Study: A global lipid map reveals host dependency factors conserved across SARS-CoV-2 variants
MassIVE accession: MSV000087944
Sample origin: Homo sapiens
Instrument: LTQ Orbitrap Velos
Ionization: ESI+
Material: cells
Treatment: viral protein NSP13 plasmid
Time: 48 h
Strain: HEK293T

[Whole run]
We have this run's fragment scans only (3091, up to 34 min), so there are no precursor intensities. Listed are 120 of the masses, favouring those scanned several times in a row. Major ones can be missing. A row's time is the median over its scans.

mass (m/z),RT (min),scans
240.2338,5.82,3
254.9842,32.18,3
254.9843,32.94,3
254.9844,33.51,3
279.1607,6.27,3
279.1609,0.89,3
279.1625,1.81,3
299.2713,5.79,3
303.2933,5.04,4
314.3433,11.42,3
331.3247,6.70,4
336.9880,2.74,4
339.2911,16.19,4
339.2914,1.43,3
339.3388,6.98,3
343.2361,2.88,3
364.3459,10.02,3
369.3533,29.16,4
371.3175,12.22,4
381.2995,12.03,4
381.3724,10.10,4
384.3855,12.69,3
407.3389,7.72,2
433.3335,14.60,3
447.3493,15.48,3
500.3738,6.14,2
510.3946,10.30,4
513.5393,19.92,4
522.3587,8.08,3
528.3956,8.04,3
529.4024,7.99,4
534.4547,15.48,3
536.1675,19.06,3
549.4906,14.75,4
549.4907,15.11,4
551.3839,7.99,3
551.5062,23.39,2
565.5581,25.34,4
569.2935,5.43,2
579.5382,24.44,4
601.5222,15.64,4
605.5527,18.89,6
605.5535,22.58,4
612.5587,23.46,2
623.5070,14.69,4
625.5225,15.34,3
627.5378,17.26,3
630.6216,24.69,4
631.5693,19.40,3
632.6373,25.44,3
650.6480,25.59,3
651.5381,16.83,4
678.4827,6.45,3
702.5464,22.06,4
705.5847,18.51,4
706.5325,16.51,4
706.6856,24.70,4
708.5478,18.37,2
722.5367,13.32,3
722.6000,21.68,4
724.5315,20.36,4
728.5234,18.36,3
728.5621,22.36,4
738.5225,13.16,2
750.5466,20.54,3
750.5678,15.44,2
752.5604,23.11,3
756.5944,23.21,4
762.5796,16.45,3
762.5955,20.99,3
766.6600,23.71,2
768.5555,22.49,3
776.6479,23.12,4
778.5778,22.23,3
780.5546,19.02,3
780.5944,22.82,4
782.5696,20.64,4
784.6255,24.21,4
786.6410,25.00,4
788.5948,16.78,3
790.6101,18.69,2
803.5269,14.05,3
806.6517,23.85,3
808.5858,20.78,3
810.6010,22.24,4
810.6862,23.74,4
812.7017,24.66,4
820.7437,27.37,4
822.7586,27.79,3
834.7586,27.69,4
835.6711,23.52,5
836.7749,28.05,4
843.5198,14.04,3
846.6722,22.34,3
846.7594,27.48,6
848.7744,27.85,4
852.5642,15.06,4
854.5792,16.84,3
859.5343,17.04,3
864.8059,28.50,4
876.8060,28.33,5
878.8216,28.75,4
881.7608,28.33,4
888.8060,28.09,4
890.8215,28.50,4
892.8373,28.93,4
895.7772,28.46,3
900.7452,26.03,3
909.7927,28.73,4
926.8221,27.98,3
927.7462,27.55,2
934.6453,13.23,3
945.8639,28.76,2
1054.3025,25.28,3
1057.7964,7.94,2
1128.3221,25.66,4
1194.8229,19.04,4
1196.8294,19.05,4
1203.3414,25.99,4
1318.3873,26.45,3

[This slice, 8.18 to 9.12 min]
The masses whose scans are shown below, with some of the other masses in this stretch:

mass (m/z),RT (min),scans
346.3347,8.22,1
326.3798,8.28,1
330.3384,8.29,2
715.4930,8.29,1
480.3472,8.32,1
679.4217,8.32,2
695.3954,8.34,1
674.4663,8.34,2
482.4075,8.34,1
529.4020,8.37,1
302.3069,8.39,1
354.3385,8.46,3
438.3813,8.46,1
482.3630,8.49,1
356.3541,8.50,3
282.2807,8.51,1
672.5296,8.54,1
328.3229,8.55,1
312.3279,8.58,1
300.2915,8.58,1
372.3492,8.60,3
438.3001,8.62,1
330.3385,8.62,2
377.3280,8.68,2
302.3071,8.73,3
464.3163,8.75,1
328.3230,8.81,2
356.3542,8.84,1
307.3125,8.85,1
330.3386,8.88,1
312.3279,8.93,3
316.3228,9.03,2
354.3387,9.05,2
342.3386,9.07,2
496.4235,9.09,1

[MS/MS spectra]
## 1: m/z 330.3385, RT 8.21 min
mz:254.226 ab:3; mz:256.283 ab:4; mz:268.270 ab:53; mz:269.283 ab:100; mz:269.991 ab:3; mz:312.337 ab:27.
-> Tentative composition C20H44NO2+. A better scan would help confirm this.

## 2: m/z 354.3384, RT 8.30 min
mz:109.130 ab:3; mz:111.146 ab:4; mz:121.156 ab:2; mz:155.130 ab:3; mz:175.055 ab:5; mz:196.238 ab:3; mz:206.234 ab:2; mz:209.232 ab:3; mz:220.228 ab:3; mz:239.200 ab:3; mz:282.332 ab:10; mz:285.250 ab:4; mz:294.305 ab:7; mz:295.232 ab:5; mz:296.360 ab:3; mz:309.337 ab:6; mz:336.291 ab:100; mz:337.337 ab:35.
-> Tentative composition C22H44NO2+. Some main peaks are unassigned, so the spectrum may be mixed.

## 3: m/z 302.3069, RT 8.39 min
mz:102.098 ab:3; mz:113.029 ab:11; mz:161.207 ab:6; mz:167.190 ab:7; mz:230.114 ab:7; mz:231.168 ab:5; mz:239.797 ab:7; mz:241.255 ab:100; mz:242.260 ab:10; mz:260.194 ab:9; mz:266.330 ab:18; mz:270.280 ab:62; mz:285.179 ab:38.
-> C18H40NO2+; most likely C18H39NO2 as [M+H]+. No structure assigned.
Candidates, with the chance of each:
stearic acid, CCCCCCCCCCCCCCCCCC(=O)O as [M+NH4]+: 9%
N-(2,2-dimethoxyethyl)tetradecan-1-amine, CCCCCCCCCCCCCCNCC(OC)OC as [M+H]+: 4%
other: 87%
Peaks:
241.255: C16H33O+ (loss of C2H7NO)
270.280: C17H36NO+ (loss of CH4O)

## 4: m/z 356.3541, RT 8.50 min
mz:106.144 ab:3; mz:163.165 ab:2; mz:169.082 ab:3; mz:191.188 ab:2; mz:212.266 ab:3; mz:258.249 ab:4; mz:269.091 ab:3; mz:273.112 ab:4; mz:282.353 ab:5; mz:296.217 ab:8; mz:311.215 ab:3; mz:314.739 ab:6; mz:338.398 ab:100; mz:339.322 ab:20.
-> Composition C22H46NO2+; not identified further. Some main peaks are unassigned, so the spectrum may be mixed.

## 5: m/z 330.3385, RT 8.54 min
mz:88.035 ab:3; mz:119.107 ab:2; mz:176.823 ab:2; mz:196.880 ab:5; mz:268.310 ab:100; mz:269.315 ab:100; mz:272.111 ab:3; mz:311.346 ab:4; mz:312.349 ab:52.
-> Tentative composition C20H44NO2+. Some main peaks are unassigned, so the spectrum may be mixed.

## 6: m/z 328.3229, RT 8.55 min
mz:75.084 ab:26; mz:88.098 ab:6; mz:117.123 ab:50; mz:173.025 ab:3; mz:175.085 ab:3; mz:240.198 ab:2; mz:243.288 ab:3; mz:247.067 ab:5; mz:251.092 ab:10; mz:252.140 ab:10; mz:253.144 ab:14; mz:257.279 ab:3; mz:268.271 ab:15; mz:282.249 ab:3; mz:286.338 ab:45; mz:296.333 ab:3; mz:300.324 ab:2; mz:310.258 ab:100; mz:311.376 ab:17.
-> Tentative composition C20H42NO2+. Some main peaks are unassigned, so the spectrum may be mixed.

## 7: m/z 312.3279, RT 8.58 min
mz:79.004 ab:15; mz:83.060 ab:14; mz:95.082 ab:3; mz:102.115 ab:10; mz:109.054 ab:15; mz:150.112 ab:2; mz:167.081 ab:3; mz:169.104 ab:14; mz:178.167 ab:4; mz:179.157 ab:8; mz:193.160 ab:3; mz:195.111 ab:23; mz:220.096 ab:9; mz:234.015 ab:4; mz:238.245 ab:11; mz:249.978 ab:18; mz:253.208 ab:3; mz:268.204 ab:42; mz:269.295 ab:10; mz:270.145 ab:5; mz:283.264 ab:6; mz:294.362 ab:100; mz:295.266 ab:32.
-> Tentative composition C20H42NO+. A better scan would help confirm this. Some main peaks are unassigned, so the spectrum may be mixed.

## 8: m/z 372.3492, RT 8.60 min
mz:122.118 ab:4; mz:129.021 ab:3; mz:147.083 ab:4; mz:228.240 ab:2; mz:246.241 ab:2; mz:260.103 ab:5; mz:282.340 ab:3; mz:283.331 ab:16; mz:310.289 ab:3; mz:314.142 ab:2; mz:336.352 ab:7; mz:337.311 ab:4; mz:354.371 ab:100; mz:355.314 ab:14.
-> Tentative composition C22H46NO3+. Some main peaks are unassigned, so the spectrum may be mixed.

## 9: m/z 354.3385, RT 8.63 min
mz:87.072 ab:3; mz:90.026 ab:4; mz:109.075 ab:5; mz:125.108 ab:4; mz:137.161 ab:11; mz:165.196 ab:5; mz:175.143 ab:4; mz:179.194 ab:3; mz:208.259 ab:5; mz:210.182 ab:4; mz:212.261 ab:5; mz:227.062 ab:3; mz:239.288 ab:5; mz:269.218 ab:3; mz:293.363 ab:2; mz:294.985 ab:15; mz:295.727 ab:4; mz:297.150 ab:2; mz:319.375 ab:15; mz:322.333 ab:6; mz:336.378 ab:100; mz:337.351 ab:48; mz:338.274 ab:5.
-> Tentative composition C22H44NO2+. A better scan would help confirm this. Some main peaks are unassigned, so the spectrum may be mixed.

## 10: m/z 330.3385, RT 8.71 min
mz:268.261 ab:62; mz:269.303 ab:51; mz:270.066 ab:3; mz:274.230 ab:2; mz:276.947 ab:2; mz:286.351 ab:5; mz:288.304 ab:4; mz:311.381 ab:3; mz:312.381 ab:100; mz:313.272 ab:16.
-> Tentative composition C20H44NO2+. A better scan would help confirm this. Some main peaks are unassigned, so the spectrum may be mixed.

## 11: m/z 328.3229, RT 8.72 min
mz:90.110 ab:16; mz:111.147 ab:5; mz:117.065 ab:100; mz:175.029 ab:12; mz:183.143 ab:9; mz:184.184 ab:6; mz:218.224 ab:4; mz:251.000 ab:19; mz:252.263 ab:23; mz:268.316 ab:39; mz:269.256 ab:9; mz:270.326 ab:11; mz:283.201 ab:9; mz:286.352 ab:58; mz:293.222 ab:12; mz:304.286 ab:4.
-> Tentative composition C20H42NO2+. Some main peaks are unassigned, so the spectrum may be mixed.

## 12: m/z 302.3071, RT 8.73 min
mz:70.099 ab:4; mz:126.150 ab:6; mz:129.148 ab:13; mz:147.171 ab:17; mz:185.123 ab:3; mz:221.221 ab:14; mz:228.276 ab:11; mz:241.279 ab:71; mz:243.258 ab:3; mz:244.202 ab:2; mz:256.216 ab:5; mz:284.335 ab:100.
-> Tentative composition C18H40NO2+. Some main peaks are unassigned, so the spectrum may be mixed.

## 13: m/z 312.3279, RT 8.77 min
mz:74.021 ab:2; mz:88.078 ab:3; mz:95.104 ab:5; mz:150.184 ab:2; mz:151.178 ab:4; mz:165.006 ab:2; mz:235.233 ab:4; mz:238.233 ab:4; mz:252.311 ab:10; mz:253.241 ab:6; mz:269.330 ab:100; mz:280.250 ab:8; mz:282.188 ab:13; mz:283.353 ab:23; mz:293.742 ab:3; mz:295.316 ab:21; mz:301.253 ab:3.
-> Tentative composition C20H42NO+. Another ion of the same compound would help confirm this. Some main peaks are unassigned, so the spectrum may be mixed.

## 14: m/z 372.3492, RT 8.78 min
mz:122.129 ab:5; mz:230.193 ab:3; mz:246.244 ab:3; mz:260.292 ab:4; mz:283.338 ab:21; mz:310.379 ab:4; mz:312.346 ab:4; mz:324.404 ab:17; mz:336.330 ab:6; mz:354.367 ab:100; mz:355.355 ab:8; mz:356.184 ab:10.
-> Tentative composition C22H46NO3+. Some main peaks are unassigned, so the spectrum may be mixed.

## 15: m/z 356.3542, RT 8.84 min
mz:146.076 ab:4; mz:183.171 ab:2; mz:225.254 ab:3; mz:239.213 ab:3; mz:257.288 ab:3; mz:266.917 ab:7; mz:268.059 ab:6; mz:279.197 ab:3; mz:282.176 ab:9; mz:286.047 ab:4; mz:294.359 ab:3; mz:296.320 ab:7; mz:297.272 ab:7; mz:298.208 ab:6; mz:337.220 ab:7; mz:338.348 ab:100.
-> Tentative composition C22H46NO2+.

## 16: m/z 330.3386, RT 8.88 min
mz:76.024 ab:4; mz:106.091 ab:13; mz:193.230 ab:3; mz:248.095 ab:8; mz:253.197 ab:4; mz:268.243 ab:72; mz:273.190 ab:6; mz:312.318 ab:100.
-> Tentative composition C20H44NO2+. Some main peaks are unassigned, so the spectrum may be mixed.

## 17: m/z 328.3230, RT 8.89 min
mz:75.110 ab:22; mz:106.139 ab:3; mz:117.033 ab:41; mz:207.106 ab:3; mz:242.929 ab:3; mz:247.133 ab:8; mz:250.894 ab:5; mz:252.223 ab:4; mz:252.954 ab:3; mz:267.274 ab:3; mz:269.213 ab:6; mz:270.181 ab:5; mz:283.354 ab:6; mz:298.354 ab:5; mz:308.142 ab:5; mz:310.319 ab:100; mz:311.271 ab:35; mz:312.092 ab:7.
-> Tentative composition C20H42NO2+. Some main peaks are unassigned, so the spectrum may be mixed.

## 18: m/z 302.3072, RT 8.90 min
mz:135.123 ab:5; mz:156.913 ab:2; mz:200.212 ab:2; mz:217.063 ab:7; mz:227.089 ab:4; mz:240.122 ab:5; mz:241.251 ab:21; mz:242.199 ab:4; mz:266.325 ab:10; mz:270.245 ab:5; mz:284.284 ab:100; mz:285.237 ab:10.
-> Tentative composition C18H40NO2+. Some main peaks are unassigned, so the spectrum may be mixed.

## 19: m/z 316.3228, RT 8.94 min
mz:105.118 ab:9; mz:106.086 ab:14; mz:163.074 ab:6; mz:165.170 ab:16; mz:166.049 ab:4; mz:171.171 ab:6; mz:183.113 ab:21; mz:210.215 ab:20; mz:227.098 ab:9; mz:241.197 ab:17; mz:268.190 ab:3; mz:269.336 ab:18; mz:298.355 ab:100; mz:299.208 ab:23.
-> Tentative composition C19H42NO2+. Some main peaks are unassigned, so the spectrum may be mixed.

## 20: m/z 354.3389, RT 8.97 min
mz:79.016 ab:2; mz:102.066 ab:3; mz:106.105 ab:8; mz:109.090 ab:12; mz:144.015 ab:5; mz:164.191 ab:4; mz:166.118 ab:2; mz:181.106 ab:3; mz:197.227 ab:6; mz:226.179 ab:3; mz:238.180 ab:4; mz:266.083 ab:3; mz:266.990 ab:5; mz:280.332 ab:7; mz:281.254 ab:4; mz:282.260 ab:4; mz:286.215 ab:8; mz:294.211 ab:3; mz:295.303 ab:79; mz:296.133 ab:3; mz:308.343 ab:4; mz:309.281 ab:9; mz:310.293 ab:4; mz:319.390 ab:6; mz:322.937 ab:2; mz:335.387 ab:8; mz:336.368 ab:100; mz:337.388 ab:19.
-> Tentative composition C22H44NO2+. Some main peaks are unassigned, so the spectrum may be mixed.

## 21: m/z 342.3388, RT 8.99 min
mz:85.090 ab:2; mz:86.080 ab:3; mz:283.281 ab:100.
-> Composition C21H44NO2+; not identified further. A better scan would help confirm this. Some main peaks are unassigned, so the spectrum may be mixed.

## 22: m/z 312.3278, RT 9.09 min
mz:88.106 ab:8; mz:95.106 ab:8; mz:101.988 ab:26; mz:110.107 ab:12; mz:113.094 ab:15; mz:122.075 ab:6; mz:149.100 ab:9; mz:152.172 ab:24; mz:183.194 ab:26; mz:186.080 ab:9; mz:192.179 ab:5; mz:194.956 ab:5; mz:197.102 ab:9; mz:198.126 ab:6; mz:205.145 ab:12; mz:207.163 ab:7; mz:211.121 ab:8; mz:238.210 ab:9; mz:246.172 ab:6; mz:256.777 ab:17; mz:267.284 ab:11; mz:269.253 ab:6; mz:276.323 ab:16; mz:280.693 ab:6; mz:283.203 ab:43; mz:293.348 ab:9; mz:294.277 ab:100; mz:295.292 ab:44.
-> Tentative composition C20H42NO+. A better scan would help confirm this. Some main peaks are unassigned, so the spectrum may be mixed.

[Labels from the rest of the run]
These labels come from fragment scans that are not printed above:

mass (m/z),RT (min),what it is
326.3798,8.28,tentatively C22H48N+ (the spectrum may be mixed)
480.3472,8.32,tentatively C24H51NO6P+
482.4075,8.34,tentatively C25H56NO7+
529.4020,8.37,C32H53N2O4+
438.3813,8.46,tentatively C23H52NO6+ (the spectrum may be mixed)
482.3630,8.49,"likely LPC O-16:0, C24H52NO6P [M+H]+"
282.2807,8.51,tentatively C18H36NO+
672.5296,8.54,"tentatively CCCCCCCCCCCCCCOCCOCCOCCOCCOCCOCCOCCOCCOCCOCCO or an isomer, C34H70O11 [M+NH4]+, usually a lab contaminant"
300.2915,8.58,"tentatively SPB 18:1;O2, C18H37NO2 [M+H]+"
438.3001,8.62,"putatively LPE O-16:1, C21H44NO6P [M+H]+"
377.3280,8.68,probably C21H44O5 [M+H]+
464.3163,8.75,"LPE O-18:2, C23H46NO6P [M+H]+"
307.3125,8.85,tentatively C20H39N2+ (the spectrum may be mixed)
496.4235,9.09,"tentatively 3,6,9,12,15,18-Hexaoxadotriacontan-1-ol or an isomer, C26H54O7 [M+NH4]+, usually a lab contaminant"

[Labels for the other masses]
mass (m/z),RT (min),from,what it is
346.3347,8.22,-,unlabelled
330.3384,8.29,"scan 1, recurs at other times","tentatively C20H44NO2+ (perhaps background, or a peak's tail)"
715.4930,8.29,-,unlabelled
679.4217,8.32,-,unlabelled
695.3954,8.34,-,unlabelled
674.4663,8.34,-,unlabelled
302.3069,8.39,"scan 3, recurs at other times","probably C18H39NO2 [M+H]+ (perhaps background, or a peak's tail)"
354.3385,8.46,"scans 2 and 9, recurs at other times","tentatively C22H44NO2+ (the spectrum may be mixed) (perhaps background, or a peak's tail)"
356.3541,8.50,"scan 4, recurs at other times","probably C22H46NO2+ (the spectrum may be mixed) (perhaps background, or a peak's tail)"
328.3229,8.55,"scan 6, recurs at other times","tentatively C20H42NO2+ (the spectrum may be mixed) (perhaps background, or a peak's tail)"
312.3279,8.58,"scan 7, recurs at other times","tentatively C20H42NO+ (the spectrum may be mixed) (perhaps background, or a peak's tail)"
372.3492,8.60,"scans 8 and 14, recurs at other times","tentatively C22H46NO3+ (the spectrum may be mixed) (perhaps background, or a peak's tail)"
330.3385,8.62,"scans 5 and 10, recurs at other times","tentatively C20H44NO2+ (the spectrum may be mixed) (perhaps background, or a peak's tail)"
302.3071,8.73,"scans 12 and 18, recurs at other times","tentatively C18H40NO2+ (the spectrum may be mixed) (perhaps background, or a peak's tail)"
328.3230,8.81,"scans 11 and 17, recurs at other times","tentatively C20H42NO2+ (the spectrum may be mixed) (perhaps background, or a peak's tail)"
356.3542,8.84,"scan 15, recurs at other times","tentatively C22H46NO2+ (perhaps background, or a peak's tail)"
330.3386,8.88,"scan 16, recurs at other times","tentatively C20H44NO2+ (the spectrum may be mixed) (perhaps background, or a peak's tail)"
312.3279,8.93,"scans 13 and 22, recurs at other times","tentatively C20H42NO+ (the spectrum may be mixed) (perhaps background, or a peak's tail)"
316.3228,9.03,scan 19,tentatively C19H42NO2+ (the spectrum may be mixed)
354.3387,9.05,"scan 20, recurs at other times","tentatively C22H44NO2+ (the spectrum may be mixed) (perhaps background, or a peak's tail)"
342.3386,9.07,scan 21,probably C21H44NO2+ (the spectrum may be mixed)